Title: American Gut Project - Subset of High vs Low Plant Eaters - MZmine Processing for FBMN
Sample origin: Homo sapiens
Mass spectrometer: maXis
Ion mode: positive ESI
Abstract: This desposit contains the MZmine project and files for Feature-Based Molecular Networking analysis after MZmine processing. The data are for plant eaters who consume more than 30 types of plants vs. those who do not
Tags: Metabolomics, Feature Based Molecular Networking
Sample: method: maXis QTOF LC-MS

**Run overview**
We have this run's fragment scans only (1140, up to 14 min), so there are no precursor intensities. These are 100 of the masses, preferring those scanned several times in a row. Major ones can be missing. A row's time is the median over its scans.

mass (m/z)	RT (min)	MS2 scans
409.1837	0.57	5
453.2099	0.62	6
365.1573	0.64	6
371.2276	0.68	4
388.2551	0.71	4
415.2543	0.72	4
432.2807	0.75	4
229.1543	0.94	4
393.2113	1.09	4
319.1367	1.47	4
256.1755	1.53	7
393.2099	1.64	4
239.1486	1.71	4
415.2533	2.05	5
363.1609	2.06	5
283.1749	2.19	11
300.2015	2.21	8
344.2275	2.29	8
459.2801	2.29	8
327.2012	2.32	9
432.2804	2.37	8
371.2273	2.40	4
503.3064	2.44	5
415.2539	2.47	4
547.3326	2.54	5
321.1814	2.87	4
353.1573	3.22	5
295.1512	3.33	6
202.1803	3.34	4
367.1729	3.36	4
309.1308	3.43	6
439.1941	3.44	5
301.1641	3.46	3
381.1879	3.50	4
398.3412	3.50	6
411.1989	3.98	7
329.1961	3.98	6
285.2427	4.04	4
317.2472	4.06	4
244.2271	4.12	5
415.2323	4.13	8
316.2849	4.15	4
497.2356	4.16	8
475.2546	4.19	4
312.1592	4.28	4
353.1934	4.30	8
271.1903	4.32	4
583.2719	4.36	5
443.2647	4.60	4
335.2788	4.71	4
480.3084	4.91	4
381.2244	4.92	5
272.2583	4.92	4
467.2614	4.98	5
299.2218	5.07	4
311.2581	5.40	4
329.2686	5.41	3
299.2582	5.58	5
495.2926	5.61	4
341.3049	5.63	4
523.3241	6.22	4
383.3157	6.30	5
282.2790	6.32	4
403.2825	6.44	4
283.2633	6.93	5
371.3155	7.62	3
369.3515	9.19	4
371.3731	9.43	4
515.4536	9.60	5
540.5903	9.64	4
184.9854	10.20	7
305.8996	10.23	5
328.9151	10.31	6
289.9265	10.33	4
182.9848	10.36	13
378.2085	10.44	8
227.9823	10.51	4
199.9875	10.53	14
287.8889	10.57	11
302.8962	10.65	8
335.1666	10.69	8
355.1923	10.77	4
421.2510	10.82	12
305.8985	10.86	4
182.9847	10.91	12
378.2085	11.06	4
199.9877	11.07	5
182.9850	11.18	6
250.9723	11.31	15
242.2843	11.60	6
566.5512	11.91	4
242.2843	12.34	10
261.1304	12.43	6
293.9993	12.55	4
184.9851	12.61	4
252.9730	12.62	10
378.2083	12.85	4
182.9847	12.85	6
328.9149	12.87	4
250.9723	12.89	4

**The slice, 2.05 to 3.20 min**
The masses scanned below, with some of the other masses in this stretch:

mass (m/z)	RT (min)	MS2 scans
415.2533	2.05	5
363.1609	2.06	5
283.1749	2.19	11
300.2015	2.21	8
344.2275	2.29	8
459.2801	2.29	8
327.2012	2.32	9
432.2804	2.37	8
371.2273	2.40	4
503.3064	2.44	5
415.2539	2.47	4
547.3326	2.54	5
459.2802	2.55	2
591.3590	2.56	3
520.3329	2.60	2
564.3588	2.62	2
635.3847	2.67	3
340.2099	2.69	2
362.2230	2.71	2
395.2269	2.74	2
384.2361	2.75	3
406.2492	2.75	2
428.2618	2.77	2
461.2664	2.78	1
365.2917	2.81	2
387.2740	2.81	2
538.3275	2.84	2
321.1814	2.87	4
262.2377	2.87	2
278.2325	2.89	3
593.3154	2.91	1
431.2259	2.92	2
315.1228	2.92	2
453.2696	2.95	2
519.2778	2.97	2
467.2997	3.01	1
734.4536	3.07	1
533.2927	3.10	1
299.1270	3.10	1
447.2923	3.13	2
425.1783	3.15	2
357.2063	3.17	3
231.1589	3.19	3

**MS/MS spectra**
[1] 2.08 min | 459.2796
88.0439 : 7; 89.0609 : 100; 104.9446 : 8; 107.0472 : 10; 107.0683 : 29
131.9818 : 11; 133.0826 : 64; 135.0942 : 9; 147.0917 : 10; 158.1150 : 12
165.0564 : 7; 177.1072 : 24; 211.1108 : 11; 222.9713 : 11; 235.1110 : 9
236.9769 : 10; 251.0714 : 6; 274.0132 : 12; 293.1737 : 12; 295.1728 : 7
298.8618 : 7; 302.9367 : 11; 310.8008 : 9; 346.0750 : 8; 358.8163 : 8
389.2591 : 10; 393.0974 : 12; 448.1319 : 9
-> Best ion formula, uncertain: C20H43O11+. Some main peaks are unassigned, so the spectrum may be mixed.

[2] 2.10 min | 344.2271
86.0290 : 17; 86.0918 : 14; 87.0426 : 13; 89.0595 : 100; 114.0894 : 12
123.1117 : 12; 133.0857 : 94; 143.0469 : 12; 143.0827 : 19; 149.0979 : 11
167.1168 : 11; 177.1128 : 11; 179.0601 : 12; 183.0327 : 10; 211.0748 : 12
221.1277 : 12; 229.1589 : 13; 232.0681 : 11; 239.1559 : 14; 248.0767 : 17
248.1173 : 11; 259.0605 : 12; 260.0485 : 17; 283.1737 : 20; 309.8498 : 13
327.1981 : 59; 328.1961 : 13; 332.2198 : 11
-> Tentatively heptaethylene glycol, OCCOCCOCCOCCOCCOCCOCCO (C14H30O8, [M+NH4]+).

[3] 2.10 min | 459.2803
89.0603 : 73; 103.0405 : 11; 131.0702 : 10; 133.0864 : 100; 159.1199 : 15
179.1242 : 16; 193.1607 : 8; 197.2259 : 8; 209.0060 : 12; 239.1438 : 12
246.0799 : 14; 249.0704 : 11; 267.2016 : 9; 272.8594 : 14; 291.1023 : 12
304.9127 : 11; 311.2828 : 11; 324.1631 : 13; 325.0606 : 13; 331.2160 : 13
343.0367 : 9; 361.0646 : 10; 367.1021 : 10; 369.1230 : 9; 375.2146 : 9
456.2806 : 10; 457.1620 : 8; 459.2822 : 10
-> Composition C20H43O11+; not identified further.

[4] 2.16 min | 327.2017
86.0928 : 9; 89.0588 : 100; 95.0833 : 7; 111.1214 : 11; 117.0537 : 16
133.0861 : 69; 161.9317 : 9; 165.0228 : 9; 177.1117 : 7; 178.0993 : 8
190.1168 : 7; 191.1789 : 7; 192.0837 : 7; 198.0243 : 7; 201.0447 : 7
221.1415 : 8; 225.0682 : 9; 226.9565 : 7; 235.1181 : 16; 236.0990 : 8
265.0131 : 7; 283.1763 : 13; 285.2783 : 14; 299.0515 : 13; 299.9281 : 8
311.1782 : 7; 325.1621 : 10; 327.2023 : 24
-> Appears at about the same time as scan 2, and the two masses fit one molecule, C14H30O8, as [M+NH4]+ there and [M+H]+ here. Likely heptaethylene glycol, OCCOCCOCCOCCOCCOCCOCCO (C14H30O8, [M+H]+). (p = 0.85). Likely class: Organooxygen compounds.
Fragment ions: 89.0588 = C4H9O2+; 117.0537 = C5H9O3+; 133.0861 = C6H13O3+; 177.1117 = C8H17O4+; 327.2023 = C14H31O8+ precursor
Possible structures for C14H30O8 [M+H]+ (probability): heptaethylene glycol, OCCOCCOCCOCCOCCOCCOCCO (85%); something else (15%)

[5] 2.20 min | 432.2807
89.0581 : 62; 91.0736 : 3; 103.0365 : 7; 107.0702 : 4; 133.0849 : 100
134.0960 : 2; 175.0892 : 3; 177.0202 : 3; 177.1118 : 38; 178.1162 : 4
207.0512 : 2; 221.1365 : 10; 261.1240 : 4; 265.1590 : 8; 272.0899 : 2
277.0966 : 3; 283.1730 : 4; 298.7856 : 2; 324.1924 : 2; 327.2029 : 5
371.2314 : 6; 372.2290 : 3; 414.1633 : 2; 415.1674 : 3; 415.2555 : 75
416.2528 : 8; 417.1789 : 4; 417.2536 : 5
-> Tentatively Nonaethylene glycol, OCCOCCOCCOCCOCCOCCOCCOCCOCCO (C18H38O10, [M+NH4]+). Another ion of the same compound would help confirm this. (p = 0.56).
Fragment ions: 107.0702 = C4H11O3+; 133.0849 = C6H13O3+; 177.1118 = C8H17O4+; 221.1365 = C10H21O5+

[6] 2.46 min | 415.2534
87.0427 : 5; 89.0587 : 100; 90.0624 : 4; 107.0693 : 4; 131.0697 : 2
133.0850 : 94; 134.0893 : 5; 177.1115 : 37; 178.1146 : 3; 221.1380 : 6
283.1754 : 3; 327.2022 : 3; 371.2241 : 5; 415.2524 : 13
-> Neutral formula C18H38O10 ([M+H]+); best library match Nonaethylene glycol, SMILES OCCOCCOCCOCCOCCOCCOCCOCCOCCO.
Fragment ions: 87.0427 = C4H7O2+; 89.0587 = C4H9O2+; 107.0693 = C4H11O3+; 131.0697 = C6H11O3+; 133.0850 = C6H13O3+; 177.1115 = C8H17O4+; 221.1380 = C10H21O5+; 371.2241 = C16H35O9+ (C2H4O lost); 415.2524 = C18H39O10+ precursor

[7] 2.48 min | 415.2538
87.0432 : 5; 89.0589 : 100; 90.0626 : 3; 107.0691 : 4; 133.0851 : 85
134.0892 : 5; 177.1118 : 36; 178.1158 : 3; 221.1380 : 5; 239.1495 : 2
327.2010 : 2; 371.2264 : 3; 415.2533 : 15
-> Putatively Nonaethylene glycol (C18H38O10, [M+H]+): OCCOCCOCCOCCOCCOCCOCCOCCOCCO.
Fragment ions: 87.0432 = C4H7O2+; 89.0589 = C4H9O2+; 107.0691 = C4H11O3+; 133.0851 = C6H13O3+; 177.1118 = C8H17O4+; 221.1380 = C10H21O5+; 327.2010 = C14H31O8+ (C4H8O2 lost); 371.2264 = C16H35O9+ (C2H4O lost); 415.2533 = C18H39O10+ precursor

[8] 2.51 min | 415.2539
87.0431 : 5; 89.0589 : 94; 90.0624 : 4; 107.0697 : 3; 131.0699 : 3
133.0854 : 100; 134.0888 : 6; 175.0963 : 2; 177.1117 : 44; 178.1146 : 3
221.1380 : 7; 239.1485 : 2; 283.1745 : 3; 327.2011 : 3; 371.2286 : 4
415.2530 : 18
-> [M+H]+ of Nonaethylene glycol (C18H38O10); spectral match. C(COCCOCCOCCO)OCCOCCOCCOCCOCCO.
Fragment ions: 87.0431 = C4H7O2+; 89.0589 = C4H9O2+; 107.0697 = C4H11O3+; 131.0699 = C6H11O3+; 133.0854 = C6H13O3+; 175.0963 = C8H15O4+; 177.1117 = C8H17O4+; 221.1380 = C10H21O5+; 239.1485 = C10H23O6+; 283.1745 = C12H27O7+; 327.2011 = C14H31O8+ (C4H8O2 lost); 415.2530 = C18H39O10+ precursor

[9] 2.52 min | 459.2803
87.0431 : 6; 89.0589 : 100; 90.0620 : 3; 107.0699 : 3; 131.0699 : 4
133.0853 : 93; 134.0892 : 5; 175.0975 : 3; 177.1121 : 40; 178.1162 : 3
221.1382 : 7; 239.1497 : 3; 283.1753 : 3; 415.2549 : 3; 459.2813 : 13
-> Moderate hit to decaethylene glycol, OCCOCCOCCOCCOCCOCCOCCOCCOCCOCCO; C20H42O11 as [M+H]+. The formula is firmer than the structure.
Fragment ions: 87.0431 = C4H7O2+; 89.0589 = C4H9O2+; 107.0699 = C4H11O3+; 131.0699 = C6H11O3+; 133.0853 = C6H13O3+; 177.1121 = C8H17O4+; 221.1382 = C10H21O5+; 459.2813 = C20H43O11+ precursor

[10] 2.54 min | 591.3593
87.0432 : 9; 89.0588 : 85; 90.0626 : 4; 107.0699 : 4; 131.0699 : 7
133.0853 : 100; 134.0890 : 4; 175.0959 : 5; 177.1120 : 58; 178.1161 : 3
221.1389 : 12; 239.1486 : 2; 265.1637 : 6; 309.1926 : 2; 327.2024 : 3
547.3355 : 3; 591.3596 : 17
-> [M+H]+ of HO-PEG13-OH (C26H54O14); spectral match. O(CCOCCOCCO)CCOCCOCCOCCOCCOCCOCCOCCOCCOCCO.
Fragment ions: 87.0432 = C4H7O2+; 89.0588 = C4H9O2+; 131.0699 = C6H11O3+; 133.0853 = C6H13O3+; 175.0959 = C8H15O4+; 177.1120 = C8H17O4+; 265.1637 = C12H25O6+; 591.3596 = C26H55O14+ precursor

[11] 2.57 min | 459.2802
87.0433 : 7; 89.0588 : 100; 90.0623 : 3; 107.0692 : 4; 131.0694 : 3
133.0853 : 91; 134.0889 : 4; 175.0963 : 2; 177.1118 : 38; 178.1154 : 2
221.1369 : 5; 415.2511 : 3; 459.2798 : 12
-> Formula C20H42O11, ion [M+H]+. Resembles decaethylene glycol (OCCOCCOCCOCCOCCOCCOCCOCCOCCOCCO) but not peak for peak; possibly an isomer.
Fragment ions: 87.0433 = C4H7O2+; 89.0588 = C4H9O2+; 107.0692 = C4H11O3+; 131.0694 = C6H11O3+; 133.0853 = C6H13O3+; 175.0963 = C8H15O4+; 177.1118 = C8H17O4+; 221.1369 = C10H21O5+; 415.2511 = C18H39O10+ (C2H4O lost); 459.2798 = C20H43O11+ precursor

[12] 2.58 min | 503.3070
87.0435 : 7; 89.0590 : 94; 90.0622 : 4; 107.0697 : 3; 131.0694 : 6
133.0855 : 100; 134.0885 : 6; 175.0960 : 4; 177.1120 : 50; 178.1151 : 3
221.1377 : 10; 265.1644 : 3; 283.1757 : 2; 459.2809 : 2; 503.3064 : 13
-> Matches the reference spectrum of undecaethylene glycol. Formula C22H46O12, ion [M+H]+, structure OCCOCCOCCOCCOCCOCCOCCOCCOCCOCCOCCO.
Fragment ions: 87.0435 = C4H7O2+; 89.0590 = C4H9O2+; 107.0697 = C4H11O3+; 131.0694 = C6H11O3+; 133.0855 = C6H13O3+; 175.0960 = C8H15O4+; 177.1120 = C8H17O4+; 221.1377 = C10H21O5+; 265.1644 = C12H25O6+; 503.3064 = C22H47O12+ precursor

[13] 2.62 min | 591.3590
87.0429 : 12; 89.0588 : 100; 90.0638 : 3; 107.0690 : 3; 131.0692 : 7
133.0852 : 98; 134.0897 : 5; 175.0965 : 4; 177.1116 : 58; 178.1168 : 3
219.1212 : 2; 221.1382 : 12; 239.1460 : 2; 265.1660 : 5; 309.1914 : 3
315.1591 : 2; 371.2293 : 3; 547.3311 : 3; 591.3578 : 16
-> Level 2: HO-PEG13-OH | C26H54O14 | [M+H]+ | OCCOCCOCCOCCOCCOCCOCCOCCOCCOCCOCCOCCOCCO.
Fragment ions: 87.0429 = C4H7O2+; 89.0588 = C4H9O2+; 131.0692 = C6H11O3+; 133.0852 = C6H13O3+; 175.0965 = C8H15O4+; 177.1116 = C8H17O4+; 221.1382 = C10H21O5+; 315.1591 = C19H23O4+; 591.3578 = C26H55O14+ precursor

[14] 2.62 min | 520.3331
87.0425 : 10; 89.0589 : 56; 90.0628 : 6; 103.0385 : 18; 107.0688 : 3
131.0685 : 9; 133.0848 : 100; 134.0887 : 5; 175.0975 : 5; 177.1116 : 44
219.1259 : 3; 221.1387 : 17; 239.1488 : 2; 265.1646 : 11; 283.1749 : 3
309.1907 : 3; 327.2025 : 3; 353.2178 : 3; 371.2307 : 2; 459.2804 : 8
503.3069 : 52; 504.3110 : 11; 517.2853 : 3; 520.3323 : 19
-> undecaethylene glycol, OCCOCCOCCOCCOCCOCCOCCOCCOCCOCCOCCO or a close isomer (C22H46O12, [M+NH4]+). (p = 0.92). Likely class: Organooxygen compounds.
Fragment ions: 89.0589 = C4H9O2+; 103.0385 = C4H7O3+; 133.0848 = C6H13O3+; 177.1116 = C8H17O4+; 221.1387 = C13H19NO2+•; 265.1646 = C12H25O6+; 520.3323 = C22H50NO12+ precursor
Possible structures for C22H46O12 [M+NH4]+ (probability): undecaethylene glycol, OCCOCCOCCOCCOCCOCCOCCOCCOCCOCCOCCO (46%); something else (54%)

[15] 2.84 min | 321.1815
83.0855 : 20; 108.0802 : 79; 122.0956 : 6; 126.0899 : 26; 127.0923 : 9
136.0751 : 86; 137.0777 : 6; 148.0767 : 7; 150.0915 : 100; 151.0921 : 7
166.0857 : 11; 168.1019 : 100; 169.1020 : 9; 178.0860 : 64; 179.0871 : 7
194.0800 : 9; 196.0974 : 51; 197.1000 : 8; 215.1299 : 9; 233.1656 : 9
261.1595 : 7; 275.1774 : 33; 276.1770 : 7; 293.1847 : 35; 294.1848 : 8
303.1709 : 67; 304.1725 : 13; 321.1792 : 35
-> Ion C17H25N2O4+, likely [M+H]+ of C17H24N2O4; structure open. (p = 0.90).
Fragment ions: 83.0855 = C6H11+; 108.0802 = C7H10N+; 122.0956 = C8H12N+; 126.0899 = C7H12NO+; 136.0751 = C8H10NO+; 150.0915 = C9H12NO+; 166.0857 = C9H12NO2+; 168.1019 = C9H14NO2+; 178.0860 = C10H12NO2+; 194.0800 = C10H12NO3+; 261.1595 = C15H21N2O2+ (C2H4O2 lost); 293.1847 = C16H25N2O3+ (CO lost); 321.1792 = C17H25N2O4+ precursor

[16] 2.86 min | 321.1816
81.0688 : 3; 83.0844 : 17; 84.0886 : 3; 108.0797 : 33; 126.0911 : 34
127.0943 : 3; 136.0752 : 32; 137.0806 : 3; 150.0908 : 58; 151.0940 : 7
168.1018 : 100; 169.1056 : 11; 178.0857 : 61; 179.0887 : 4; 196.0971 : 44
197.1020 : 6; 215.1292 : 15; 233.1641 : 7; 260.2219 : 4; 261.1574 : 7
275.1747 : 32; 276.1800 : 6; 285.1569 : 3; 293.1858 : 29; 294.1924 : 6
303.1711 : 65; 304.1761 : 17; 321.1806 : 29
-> Ion C17H25N2O4+, likely [M+H]+ of C17H24N2O4; structure open. (p = 0.91).
Fragment ions: 83.0844 = C6H11+; 108.0797 = C7H10N+; 126.0911 = C7H12NO+; 136.0752 = C8H10NO+; 150.0908 = C9H12NO+; 168.1018 = C9H14NO2+; 178.0857 = C10H12NO2+; 215.1292 = C14H17NO+•; 233.1641 = C14H21N2O+ (C3H4O3 lost); 261.1574 = C15H21N2O2+ (C2H4O2 lost); 275.1747 = C16H23N2O2+ (CH2O2 lost); 293.1858 = C16H25N2O3+ (CO lost); 321.1806 = C17H25N2O4+ precursor

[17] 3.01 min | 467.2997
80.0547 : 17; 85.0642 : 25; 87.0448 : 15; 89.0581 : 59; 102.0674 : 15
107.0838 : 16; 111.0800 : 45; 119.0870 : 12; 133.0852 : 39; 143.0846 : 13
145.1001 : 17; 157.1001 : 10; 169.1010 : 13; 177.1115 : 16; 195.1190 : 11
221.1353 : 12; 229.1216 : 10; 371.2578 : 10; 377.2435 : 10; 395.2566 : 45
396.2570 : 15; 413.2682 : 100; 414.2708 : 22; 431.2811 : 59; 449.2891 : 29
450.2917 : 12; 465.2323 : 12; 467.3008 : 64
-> Best ion formula, uncertain: C26H43O7+. (p = 0.90).
Fragment ions: 85.0642 = C5H9O+; 111.0800 = C7H11O+; 143.0846 = C11H11+; 145.1001 = C11H13+; 157.1001 = C12H13+; 169.1010 = C13H13+; 229.1216 = C15H17O2+; 371.2578 = C24H35O3+; 395.2566 = C26H35O3+; 413.2682 = C26H37O4+ (3 H2O lost); 449.2891 = C26H41O6+ (H2O lost); 467.3008 = C26H43O7+ precursor

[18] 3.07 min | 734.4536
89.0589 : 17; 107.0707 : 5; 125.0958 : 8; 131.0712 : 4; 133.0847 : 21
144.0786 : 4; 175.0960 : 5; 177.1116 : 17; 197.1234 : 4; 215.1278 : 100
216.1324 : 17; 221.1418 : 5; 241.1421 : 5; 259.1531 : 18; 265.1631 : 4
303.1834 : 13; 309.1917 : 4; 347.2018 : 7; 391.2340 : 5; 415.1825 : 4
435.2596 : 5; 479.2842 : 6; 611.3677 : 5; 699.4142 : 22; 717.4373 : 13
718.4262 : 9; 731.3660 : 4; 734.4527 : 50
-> Ion C33H68NO16+, likely [M+NH4]+ of C33H64O16; structure open. (p = 0.90).
Fragment ions: 89.0589 = C4H9O2+; 107.0707 = C4H11O3+; 125.0958 = C8H13O+; 133.0847 = C6H13O3+; 175.0960 = C8H15O4+; 177.1116 = C8H17O4+; 215.1278 = C11H19O4+; 241.1421 = C13H21O4+; 259.1531 = C13H23O5+; 265.1631 = C12H25O6+; 699.4142 = C33H63O15+ (H2O + NH3 lost); 734.4527 = C33H68NO16+ precursor
Possible structures for C33H64O16 [M+NH4]+ (probability): O=C(O)CCCCCCCC(=O)OCCOCCOCCOCCOCCOCCOCCOCCOCCOCCOCCOCCO (in silico) (19%); something else (81%)

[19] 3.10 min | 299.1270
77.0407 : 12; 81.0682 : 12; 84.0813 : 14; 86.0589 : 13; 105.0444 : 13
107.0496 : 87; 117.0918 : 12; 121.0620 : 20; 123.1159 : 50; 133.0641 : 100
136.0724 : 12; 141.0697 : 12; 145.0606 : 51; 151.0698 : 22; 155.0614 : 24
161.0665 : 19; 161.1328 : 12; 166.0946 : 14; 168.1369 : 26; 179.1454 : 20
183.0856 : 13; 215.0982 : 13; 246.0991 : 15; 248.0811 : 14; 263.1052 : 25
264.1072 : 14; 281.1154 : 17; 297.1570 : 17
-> Mass differences fit H2O to 281.1154, 2 H2O to 263.1052. Fragments with one fitting formula: 141.0697 C11H9+, 105.0444 C6H5N2+, 86.0589 C4H8NO+.

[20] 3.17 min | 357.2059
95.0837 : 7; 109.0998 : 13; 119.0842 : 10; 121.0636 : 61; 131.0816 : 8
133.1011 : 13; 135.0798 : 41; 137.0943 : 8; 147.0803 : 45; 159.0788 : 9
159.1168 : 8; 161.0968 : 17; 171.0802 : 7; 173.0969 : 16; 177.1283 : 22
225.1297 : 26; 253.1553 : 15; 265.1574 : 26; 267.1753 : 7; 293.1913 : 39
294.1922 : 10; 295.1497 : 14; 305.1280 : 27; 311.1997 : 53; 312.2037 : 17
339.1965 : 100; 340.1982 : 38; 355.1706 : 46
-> Best ion formula, uncertain: C22H29O4+. A better scan would help confirm this.

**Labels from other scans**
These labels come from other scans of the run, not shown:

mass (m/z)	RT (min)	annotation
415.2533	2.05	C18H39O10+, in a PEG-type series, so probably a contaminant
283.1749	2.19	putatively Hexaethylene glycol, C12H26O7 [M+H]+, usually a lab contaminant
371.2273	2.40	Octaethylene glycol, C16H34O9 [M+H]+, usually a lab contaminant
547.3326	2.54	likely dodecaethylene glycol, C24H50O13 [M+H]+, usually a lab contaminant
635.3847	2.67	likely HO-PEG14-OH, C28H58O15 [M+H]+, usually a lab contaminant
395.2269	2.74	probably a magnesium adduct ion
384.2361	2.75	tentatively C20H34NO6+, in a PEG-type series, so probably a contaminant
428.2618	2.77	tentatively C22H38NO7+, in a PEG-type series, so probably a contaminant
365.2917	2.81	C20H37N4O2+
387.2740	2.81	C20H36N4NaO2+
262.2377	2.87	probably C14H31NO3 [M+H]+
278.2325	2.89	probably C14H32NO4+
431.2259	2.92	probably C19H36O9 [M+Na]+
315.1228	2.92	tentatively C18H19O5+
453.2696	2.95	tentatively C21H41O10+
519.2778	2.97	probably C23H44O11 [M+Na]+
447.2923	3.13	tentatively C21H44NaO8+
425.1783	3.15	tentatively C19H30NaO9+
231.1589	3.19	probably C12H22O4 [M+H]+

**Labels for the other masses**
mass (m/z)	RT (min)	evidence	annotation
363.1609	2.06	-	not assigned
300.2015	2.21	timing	probably [M+NH4]+ of the molecule that gives 283.1749 (putatively Hexaethylene glycol), usually a lab contaminant
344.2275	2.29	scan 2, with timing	probably [M+NH4]+ of the molecule that gives 327.2012 (likely heptaethylene glycol), usually a lab contaminant
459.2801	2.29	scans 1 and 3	tentatively C20H43O11+ (the spectrum may be mixed), in a PEG-type series, so probably a contaminant
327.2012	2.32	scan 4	likely heptaethylene glycol, C14H30O8 [M+H]+, usually a lab contaminant
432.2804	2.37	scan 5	tentatively Nonaethylene glycol, C18H38O10 [M+NH4]+, usually a lab contaminant
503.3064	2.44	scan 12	putatively undecaethylene glycol, C22H46O12 [M+H]+, usually a lab contaminant
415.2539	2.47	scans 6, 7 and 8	putatively Nonaethylene glycol, C18H38O10 [M+H]+, usually a lab contaminant
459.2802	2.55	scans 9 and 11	tentatively decaethylene glycol or an isomer, C20H42O11 [M+H]+, usually a lab contaminant
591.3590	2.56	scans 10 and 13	putatively HO-PEG13-OH, C26H54O14 [M+H]+, usually a lab contaminant
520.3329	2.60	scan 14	undecaethylene glycol or an isomer, C22H46O12 [M+NH4]+, usually a lab contaminant
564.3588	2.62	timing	probably [M+NH4]+ of the molecule that gives 547.3326 (likely dodecaethylene glycol), usually a lab contaminant
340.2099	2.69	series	likely an ethoxylated polymer, in a series with steps of C2H4O
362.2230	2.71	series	likely an ethoxylated polymer, in a series with steps of C2H4O
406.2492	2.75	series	likely an ethoxylated polymer, in a series with steps of C2H4O
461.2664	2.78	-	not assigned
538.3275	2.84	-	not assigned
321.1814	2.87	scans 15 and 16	probably C17H24N2O4 [M+H]+
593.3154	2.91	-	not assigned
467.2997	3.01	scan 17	tentatively C26H43O7+
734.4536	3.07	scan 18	probably C33H64O16 [M+NH4]+
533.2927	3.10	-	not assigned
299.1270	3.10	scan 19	not assigned
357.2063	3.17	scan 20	tentatively C22H29O4+

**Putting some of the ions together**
- At 2.19 min, 2 masses probably come from one molecule, putatively Hexaethylene glycol (C12H26O7), usually a lab contaminant: 283.1749 [M+H]+ and 300.2015 [M+NH4]+.
- At 2.32 min, 2 masses probably come from one molecule, likely heptaethylene glycol (C14H30O8), usually a lab contaminant: 327.2012 [M+H]+ and 344.2275 [M+NH4]+.
- At 2.54 min, 2 masses probably come from one molecule, likely dodecaethylene glycol (C24H50O13), usually a lab contaminant: 547.3326 [M+H]+ and 564.3588 [M+NH4]+.